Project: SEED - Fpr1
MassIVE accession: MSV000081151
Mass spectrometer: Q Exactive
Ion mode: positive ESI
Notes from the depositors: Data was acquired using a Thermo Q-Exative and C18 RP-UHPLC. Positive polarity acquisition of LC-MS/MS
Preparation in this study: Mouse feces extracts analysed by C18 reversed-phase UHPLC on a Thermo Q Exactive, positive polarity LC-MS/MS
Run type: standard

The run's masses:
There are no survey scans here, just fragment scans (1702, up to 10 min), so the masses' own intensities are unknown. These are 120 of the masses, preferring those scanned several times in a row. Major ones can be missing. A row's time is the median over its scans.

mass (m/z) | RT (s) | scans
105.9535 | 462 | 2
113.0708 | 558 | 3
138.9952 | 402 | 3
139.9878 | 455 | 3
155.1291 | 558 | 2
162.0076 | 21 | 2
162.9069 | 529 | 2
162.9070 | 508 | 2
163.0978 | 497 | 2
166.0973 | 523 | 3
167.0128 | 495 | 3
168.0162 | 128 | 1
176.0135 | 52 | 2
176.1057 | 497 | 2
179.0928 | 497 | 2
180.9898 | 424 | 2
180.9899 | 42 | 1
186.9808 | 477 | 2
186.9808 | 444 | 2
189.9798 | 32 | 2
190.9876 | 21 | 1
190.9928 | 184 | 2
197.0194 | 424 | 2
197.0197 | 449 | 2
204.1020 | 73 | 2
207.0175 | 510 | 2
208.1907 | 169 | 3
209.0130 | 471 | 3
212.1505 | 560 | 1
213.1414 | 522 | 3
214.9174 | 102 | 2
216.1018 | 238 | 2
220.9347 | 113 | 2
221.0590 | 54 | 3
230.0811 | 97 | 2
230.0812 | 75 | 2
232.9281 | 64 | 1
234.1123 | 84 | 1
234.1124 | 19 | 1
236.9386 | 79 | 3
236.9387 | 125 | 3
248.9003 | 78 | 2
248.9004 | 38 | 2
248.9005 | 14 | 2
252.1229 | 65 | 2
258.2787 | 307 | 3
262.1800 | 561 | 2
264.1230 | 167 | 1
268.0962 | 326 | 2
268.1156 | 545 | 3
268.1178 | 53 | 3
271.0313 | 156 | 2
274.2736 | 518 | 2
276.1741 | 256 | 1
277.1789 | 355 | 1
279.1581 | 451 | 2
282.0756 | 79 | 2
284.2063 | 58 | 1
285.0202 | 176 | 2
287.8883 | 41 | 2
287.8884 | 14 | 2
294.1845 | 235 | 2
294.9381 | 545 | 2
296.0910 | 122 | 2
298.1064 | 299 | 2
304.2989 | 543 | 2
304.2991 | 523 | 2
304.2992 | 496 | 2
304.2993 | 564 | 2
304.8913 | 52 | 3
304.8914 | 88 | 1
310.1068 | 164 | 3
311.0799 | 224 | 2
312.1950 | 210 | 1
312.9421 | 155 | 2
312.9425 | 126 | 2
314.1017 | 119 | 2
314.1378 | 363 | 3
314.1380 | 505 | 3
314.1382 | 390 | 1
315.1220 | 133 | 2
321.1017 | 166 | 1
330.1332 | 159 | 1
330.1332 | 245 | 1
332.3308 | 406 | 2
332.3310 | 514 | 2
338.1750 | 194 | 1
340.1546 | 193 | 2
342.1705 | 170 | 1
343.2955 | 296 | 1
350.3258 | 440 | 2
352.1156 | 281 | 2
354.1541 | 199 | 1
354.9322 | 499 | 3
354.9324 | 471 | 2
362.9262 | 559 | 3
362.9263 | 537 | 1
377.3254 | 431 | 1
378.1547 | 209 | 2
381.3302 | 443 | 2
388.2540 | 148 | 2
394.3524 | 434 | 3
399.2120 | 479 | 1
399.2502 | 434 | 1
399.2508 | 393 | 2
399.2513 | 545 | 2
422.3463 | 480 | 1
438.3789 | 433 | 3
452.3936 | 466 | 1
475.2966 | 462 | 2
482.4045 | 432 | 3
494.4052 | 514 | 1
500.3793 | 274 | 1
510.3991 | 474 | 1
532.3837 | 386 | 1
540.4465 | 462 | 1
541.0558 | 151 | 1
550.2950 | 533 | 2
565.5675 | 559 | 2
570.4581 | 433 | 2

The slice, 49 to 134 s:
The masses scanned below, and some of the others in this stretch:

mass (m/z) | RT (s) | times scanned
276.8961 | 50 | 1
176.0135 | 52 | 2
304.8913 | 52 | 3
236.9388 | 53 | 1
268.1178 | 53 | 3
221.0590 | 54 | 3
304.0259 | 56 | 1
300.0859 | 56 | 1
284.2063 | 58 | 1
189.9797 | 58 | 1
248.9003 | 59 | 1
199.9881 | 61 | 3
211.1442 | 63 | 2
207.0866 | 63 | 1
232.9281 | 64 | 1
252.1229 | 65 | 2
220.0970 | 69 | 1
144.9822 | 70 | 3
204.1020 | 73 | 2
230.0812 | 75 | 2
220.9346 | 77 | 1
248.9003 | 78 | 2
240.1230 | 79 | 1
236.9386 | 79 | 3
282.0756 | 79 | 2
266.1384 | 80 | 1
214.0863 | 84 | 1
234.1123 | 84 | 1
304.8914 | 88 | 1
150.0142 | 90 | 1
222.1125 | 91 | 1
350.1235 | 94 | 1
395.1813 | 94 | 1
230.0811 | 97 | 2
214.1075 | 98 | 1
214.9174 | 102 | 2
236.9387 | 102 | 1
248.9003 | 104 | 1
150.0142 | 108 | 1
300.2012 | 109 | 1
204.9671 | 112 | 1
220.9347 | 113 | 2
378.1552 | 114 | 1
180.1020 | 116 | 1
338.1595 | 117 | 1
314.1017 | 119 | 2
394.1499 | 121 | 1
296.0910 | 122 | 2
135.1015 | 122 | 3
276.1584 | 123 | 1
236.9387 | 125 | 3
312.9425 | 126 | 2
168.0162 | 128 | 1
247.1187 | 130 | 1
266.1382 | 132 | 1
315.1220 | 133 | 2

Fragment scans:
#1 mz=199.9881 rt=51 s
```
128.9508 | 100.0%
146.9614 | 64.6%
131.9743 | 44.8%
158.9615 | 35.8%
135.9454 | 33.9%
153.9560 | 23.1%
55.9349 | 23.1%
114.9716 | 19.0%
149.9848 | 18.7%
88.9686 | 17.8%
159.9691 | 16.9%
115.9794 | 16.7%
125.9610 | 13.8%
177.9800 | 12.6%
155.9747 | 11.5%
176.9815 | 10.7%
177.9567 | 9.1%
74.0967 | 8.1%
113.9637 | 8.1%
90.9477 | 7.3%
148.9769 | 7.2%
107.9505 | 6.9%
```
Likely inorganic or metal-containing ion. (p = 0.80)

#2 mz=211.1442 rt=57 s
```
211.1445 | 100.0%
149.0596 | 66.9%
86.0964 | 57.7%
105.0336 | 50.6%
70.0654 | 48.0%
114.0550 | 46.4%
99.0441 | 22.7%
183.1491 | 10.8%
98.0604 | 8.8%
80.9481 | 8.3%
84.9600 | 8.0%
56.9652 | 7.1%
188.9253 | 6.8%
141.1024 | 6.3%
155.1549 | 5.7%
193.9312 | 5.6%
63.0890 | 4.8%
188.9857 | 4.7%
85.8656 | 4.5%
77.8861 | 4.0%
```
Composition C11H19N2O2+; not identified further. (p = 1.00). Class: Carboxylic acids and derivatives.
Peaks: 211.1445: C11H19N2O2+ (precursor) | 183.1491: C10H19N2O+ | 155.1549: C9H19N2+ | 141.1024: C7H13N2O+ | 114.0550: C5H8NO2+ | 105.0336: C7H5O+ | 99.0441: C5H7O2+ | 98.0604: C5H8NO+ | 86.0964: C5H12N+ | 70.0654: C4H8N+

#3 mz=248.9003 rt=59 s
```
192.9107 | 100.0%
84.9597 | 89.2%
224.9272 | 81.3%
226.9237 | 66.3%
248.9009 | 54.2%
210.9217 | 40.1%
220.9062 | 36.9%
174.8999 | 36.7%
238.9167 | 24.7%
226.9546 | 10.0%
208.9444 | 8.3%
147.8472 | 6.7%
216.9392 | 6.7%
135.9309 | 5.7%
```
Likely inorganic or metal-containing ion. (p = 0.80)

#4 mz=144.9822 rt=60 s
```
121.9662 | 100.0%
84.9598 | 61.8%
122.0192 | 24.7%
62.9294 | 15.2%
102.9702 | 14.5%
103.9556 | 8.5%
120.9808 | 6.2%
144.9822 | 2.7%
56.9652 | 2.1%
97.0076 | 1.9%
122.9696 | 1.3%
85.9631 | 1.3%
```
Likely inorganic or metal-containing ion. (p = 0.80)

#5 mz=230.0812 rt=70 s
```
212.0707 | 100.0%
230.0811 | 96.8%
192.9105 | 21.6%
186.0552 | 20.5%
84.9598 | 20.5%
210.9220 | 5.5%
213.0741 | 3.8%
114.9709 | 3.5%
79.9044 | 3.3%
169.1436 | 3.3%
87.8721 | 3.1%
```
Ion formula probably C13H12NO3+. (p = 0.68).
Peaks: 230.0811: C13H12NO3+ (precursor) | 212.0707: C13H10NO2+ | 186.0552: C11H8NO2+

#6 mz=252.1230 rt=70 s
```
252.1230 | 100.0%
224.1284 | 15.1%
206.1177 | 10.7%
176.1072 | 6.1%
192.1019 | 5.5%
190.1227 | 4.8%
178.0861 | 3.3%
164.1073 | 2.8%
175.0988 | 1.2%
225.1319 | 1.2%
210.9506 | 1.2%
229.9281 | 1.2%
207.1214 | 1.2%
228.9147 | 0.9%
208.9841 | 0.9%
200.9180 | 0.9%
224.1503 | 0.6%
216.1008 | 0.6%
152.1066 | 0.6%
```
Likely formula C13H17NO4 ([M+H]+, ion C13H18NO4+). (p = 0.87).
Peaks: 252.1230: C13H18NO4+ (precursor) | 224.1284: C12H18NO3+ | 206.1177: C12H16NO2+ | 192.1019: C11H14NO2+ | 190.1227: C12H16NO+ | 178.0861: C10H12NO2+ | 176.1072: C11H14NO+ | 164.1073: C10H14NO+

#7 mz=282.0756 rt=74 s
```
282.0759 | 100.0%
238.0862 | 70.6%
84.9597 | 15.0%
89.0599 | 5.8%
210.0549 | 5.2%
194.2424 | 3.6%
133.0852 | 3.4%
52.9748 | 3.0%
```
Likely formula C16H11NO4 ([M+H]+, ion C16H12NO4+). This scan alone may not settle the call. (p = 0.75).
Peaks: 282.0759: C16H12NO4+ (precursor) | 238.0862: C15H12NO2+ | 210.0549: C13H8NO2+

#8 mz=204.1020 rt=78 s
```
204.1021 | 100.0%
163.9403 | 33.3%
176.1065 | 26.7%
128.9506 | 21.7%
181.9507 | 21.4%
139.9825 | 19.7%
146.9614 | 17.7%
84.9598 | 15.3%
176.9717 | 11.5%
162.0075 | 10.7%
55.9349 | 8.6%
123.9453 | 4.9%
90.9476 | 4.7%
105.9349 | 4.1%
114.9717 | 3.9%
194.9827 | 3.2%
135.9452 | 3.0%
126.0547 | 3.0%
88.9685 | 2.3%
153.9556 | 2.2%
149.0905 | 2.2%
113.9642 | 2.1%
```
Ion formula probably C12H14NO2+. Some main peaks are unassigned, so the spectrum may be mixed.

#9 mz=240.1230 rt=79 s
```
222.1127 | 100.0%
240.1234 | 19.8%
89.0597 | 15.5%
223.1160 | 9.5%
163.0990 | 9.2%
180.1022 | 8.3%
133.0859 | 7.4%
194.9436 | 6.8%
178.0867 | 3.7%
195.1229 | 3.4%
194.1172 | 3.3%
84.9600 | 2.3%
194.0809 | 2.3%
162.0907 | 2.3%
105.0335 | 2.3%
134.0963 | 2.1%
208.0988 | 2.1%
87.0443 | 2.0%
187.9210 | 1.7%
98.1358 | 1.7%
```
Likely formula C12H17NO4 ([M+H]+, ion C12H18NO4+). (p = 0.95).
Peaks: 240.1234: C12H18NO4+ (precursor) | 222.1127: C12H16NO3+ | 180.1022: C10H14NO2+ | 133.0859: C6H13O3+ | 89.0597: C4H9O2+

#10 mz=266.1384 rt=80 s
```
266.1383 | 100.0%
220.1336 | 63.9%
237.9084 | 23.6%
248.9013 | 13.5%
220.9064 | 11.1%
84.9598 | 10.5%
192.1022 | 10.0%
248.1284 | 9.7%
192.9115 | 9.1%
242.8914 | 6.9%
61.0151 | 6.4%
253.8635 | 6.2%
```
Neutral losses: H2O to 248.1284, CH2O2 to 220.1336. No confident formula. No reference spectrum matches.

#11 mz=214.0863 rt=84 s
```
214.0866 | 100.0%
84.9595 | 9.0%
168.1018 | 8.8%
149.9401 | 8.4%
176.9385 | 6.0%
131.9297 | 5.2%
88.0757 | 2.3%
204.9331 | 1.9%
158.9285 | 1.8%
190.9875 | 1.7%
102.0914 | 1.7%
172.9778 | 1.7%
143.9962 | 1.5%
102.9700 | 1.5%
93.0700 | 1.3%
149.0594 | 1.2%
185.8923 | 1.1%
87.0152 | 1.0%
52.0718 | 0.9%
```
Likely inorganic or metal-containing ion. (p = 0.80)

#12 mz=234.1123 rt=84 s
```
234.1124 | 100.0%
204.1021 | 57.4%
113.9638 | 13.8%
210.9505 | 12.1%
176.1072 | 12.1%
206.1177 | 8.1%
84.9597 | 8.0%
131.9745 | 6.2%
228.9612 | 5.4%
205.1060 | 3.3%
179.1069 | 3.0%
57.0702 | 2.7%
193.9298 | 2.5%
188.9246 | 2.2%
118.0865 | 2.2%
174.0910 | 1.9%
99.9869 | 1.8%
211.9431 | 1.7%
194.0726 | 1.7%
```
Ion formula probably C13H16NO3+. The call may need more than this one scan. (p = 0.73).
Peaks: 234.1124: C13H16NO3+ (precursor) | 206.1177: C12H16NO2+ | 204.1021: C12H14NO2+ | 179.1069: C11H15O2+ | 176.1072: C11H14NO+ | 57.0702: C4H9+

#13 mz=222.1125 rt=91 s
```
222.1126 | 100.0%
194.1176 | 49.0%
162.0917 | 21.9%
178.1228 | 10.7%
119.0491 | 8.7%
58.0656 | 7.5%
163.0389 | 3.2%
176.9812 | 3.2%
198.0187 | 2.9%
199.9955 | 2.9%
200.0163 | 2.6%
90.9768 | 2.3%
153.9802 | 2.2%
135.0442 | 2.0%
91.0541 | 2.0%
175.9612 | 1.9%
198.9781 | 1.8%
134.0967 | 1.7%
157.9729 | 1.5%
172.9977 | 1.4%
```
Likely formula C12H15NO3 ([M+H]+, ion C12H16NO3+). (p = 0.72).
Ranked candidates for C12H15NO3 [M+H]+: 0.12 C=C1CN2C(=O)CC3(CC3)C2(C(=O)OC)C1 | 0.06 3-ethyl-5-methoxy-3-methyl-4H-1,4-benzoxazin-2-one, CCC1(C)Nc2c(OC)cccc2OC1=O | 0.05 CC12CN3CC(C)(C1=O)C(=O)C(C)(C3)C2=O | 0.77 not listed
Peaks: 222.1126: C12H16NO3+ (precursor) | 194.1176: C11H16NO2+ | 178.1228: C11H16NO+ | 163.0389: C9H7O3+ | 162.0917: C10H12NO+ | 135.0442: C8H7O2+ | 119.0491: C8H7O+ | 91.0541: C7H7+ | 58.0656: C3H8N+

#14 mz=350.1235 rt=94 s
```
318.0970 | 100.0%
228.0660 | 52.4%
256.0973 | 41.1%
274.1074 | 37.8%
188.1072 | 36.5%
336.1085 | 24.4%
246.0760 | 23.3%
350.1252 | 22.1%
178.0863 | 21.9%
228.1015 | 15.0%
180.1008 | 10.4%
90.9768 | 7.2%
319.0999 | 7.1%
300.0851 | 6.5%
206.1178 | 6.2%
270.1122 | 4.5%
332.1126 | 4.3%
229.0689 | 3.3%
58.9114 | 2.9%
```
Likely formula C17H19NO7 ([M+H]+, ion C17H20NO7+). (p = 0.94).
Peaks: 350.1252: C17H20NO7+ (precursor) | 336.1085: C16H18NO7+ | 332.1126: C17H18NO6+ | 318.0970: C16H16NO6+ | 300.0851: C16H14NO5+ | 274.1074: C15H16NO4+ | 270.1122: C16H16NO3+ | 256.0973: C15H14NO3+ | 246.0760: C13H12NO4+ | 228.1015: C14H14NO2+ | 228.0660: C13H10NO3+ | 206.1178: C12H16NO2+ | 188.1072: C12H14NO+ | 180.1008: C10H14NO2+ | 178.0863: C10H12NO2+

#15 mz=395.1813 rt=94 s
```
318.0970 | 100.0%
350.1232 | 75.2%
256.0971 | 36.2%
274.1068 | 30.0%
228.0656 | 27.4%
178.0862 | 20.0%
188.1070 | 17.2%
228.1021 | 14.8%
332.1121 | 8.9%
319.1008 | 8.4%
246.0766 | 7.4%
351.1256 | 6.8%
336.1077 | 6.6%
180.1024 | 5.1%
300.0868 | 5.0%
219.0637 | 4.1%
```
Neutral losses: C2H7N to 350.1232. No confident formula. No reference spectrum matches.

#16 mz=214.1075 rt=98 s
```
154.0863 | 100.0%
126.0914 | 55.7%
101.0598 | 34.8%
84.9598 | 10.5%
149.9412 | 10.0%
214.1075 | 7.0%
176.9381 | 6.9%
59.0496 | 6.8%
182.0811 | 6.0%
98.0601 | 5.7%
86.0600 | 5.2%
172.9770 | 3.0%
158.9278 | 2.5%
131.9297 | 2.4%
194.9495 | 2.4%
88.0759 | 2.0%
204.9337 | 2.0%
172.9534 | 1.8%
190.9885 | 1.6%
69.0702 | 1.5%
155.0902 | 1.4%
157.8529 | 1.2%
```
Likely formula C10H15NO4 ([M+H]+, ion C10H16NO4+). (p = 0.92).
Peaks: 214.1075: C10H16NO4+ (precursor) | 182.0811: C9H12NO3+ | 154.0863: C8H12NO2+ | 126.0914: C7H12NO+ | 101.0598: C5H9O2+ | 98.0601: C5H8NO+ | 86.0600: C4H8NO+ | 59.0496: C3H7O+

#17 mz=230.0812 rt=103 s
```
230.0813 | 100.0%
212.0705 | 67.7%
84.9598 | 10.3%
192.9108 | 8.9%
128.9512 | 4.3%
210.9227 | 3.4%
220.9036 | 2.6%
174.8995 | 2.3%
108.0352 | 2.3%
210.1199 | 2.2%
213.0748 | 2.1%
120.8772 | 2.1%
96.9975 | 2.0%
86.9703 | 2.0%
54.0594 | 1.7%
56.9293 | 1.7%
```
Likely formula C13H11NO3 ([M+H]+, ion C13H12NO3+). This scan alone may not settle the call. (p = 0.89).
Ranked candidates for C13H11NO3 [M+H]+: 0.13 5-anilino-2-hydroxybenzoic acid, O=C(O)c1cc(Nc2ccccc2)ccc1O | 0.05 6-hydroxy-7a-pyridin-2-yl-6,7-dihydro-1-benzofuran-2-one, O=C1C=C2C=CC(O)CC2(c2ccccn2)O1 | 0.03 O=C(O)c1cccc2c(=O)c3c([nH]c12)CCC3 | 0.79 not listed
Peaks: 230.0813: C13H12NO3+ (precursor) | 212.0705: C13H10NO2+

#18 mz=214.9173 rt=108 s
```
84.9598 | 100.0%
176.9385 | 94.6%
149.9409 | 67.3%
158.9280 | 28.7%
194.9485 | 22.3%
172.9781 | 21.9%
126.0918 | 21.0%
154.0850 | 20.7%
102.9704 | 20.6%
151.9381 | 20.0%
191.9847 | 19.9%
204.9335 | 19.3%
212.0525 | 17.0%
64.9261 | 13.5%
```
Likely inorganic or metal-containing ion. (p = 0.80)

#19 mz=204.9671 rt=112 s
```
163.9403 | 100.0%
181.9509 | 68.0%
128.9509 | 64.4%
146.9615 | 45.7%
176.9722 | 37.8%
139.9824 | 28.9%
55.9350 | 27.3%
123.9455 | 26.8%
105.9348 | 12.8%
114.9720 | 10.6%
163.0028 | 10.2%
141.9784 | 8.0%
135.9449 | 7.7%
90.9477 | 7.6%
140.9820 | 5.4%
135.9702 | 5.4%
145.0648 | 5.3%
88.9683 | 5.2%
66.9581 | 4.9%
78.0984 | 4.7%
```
Likely inorganic or metal-containing ion. (p = 0.80)

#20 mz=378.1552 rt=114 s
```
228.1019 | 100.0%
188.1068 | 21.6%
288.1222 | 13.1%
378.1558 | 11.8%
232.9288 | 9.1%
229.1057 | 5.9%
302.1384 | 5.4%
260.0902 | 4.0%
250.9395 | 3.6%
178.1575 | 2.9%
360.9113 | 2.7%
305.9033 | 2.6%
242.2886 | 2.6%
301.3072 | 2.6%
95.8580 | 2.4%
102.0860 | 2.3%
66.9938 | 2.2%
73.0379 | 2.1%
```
Candidate ion formulas, none certain: C19H24NO7+ 0.59. If right, neutral C19H20O7, [M+NH4]+. Assuming C19H24NO7+: fragment formulas: 302.1384 C17H20NO4+, 288.1222 C16H18NO4+, 228.1019 C14H14NO2+, 188.1068 C12H14NO+. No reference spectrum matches.

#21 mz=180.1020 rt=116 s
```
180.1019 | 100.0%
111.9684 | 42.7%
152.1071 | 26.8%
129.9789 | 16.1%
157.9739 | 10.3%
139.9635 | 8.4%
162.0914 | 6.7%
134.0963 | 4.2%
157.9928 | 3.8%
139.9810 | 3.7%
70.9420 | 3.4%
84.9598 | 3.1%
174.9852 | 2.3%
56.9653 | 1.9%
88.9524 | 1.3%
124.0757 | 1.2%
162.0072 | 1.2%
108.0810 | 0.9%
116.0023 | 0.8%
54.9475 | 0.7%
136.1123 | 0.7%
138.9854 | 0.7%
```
Likely formula C10H13NO2 ([M+H]+, ion C10H14NO2+).

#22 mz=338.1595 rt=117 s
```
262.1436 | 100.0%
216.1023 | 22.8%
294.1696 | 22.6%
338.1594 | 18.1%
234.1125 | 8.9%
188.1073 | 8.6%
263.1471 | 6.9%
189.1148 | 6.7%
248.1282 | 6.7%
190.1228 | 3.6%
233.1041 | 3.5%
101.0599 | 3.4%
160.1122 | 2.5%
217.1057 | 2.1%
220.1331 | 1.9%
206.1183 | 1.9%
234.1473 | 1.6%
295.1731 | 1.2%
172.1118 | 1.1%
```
Ion formula probably C17H24NO6+. (p = 0.85).
Peaks: 338.1594: C17H24NO6+ (precursor) | 294.1696: C16H24NO4+ | 262.1436: C15H20NO3+ | 248.1282: C14H18NO3+ | 234.1125: C13H16NO3+ | 216.1023: C13H14NO2+ | 188.1073: C12H14NO+

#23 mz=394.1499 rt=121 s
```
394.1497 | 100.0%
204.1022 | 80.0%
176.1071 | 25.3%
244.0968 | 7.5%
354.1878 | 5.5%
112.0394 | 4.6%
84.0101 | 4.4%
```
Candidate ion formulas, none certain: C19H24NO8+ 0.45. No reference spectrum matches.

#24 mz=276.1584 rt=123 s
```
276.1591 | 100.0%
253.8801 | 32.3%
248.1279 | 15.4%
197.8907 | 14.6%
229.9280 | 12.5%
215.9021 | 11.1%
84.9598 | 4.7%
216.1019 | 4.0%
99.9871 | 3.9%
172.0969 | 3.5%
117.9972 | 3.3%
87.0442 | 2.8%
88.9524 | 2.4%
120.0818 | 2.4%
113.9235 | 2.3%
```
Ion formula probably C16H22NO3+. This scan alone may not settle the call.

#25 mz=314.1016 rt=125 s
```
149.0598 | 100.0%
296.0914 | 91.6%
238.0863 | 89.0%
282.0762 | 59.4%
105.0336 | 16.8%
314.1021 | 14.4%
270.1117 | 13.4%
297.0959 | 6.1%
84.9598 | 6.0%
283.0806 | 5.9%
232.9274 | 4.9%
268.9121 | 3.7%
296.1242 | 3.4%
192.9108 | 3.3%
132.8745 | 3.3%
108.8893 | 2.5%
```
Likely formula C17H15NO5 ([M+H]+, ion C17H16NO5+). This scan alone may not settle the call. (p = 0.86).
Peaks: 314.1021: C17H16NO5+ (precursor) | 296.0914: C17H14NO4+ | 282.0762: C16H12NO4+ | 270.1117: C16H16NO3+ | 238.0863: C15H12NO2+ | 149.0598: C9H9O2+ | 105.0336: C7H5O+

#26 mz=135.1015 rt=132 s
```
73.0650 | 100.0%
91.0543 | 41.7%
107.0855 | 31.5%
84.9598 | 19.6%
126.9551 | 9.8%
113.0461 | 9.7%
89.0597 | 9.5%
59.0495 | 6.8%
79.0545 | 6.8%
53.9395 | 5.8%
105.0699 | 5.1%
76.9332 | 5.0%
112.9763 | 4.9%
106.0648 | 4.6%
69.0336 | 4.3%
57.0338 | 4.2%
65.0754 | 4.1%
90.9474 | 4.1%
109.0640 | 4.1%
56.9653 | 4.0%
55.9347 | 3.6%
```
Likely formula C6H14O3 ([M+H]+, ion C6H15O3+). (p = 0.95). Class: Organooxygen compounds.
Ranked candidates for C6H14O3 [M+H]+: 0.60 2-(2-Ethoxyethoxy)ethanol, CCOCCOCCO | 0.40 not listed
Peaks: 89.0597: C4H9O2+ | 73.0650: C4H9O+ | 69.0336: C4H5O+ | 59.0495: C3H7O+ | 57.0338: C3H5O+

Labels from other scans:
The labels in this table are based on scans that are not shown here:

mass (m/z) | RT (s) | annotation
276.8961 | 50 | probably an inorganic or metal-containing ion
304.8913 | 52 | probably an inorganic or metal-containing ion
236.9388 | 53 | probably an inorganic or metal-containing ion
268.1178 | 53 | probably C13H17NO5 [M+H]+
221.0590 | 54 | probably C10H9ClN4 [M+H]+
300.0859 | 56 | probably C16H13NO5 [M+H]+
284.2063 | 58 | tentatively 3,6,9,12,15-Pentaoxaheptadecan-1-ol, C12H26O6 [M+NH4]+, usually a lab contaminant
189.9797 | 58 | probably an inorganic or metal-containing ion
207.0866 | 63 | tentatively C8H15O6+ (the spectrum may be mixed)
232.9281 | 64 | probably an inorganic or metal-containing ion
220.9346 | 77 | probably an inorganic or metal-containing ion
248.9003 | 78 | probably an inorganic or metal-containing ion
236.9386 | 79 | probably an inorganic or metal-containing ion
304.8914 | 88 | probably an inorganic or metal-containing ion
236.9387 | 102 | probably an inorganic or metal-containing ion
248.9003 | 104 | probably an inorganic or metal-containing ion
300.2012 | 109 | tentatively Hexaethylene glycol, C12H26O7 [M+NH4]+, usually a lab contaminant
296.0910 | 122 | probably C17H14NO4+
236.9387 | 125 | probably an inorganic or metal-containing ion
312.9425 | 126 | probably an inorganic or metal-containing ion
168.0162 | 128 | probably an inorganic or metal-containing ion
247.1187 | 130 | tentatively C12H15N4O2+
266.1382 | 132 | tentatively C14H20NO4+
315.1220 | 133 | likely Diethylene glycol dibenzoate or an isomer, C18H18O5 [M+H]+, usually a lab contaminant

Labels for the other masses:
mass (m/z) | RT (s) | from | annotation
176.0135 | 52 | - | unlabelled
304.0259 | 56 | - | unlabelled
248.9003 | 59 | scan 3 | probably an inorganic or metal-containing ion
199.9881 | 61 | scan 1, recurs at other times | probably an inorganic or metal-containing ion (perhaps background, or a peak's tail)
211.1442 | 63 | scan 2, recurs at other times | C11H19N2O2+ (perhaps background, or a peak's tail)
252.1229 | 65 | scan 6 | probably C13H17NO4 [M+H]+
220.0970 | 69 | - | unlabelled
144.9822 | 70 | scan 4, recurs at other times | probably an inorganic or metal-containing ion (perhaps background, or a peak's tail)
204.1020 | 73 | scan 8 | tentatively C12H14NO2+ (the spectrum may be mixed)
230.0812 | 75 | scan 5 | tentatively C13H12NO3+
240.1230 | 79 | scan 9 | probably C12H17NO4 [M+H]+
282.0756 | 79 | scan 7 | probably C16H11NO4 [M+H]+
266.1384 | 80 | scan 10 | unlabelled
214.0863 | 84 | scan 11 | probably an inorganic or metal-containing ion
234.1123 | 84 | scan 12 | tentatively C13H16NO3+
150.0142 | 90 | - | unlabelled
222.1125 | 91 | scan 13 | probably C12H15NO3 [M+H]+
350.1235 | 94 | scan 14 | probably C17H19NO7 [M+H]+
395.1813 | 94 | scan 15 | unlabelled
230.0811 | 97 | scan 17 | probably C13H11NO3 [M+H]+
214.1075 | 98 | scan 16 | probably C10H15NO4 [M+H]+
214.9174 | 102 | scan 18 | probably an inorganic or metal-containing ion
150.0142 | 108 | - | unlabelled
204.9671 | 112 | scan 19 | probably an inorganic or metal-containing ion
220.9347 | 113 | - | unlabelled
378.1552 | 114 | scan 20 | unlabelled
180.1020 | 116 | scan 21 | probably C10H13NO2 [M+H]+
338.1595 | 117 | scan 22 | tentatively C17H24NO6+
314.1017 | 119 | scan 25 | probably C17H15NO5 [M+H]+
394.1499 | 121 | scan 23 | unlabelled
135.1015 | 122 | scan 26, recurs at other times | probably C6H14O3 [M+H]+ (perhaps background, or a peak's tail)
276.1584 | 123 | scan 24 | tentatively C16H22NO3+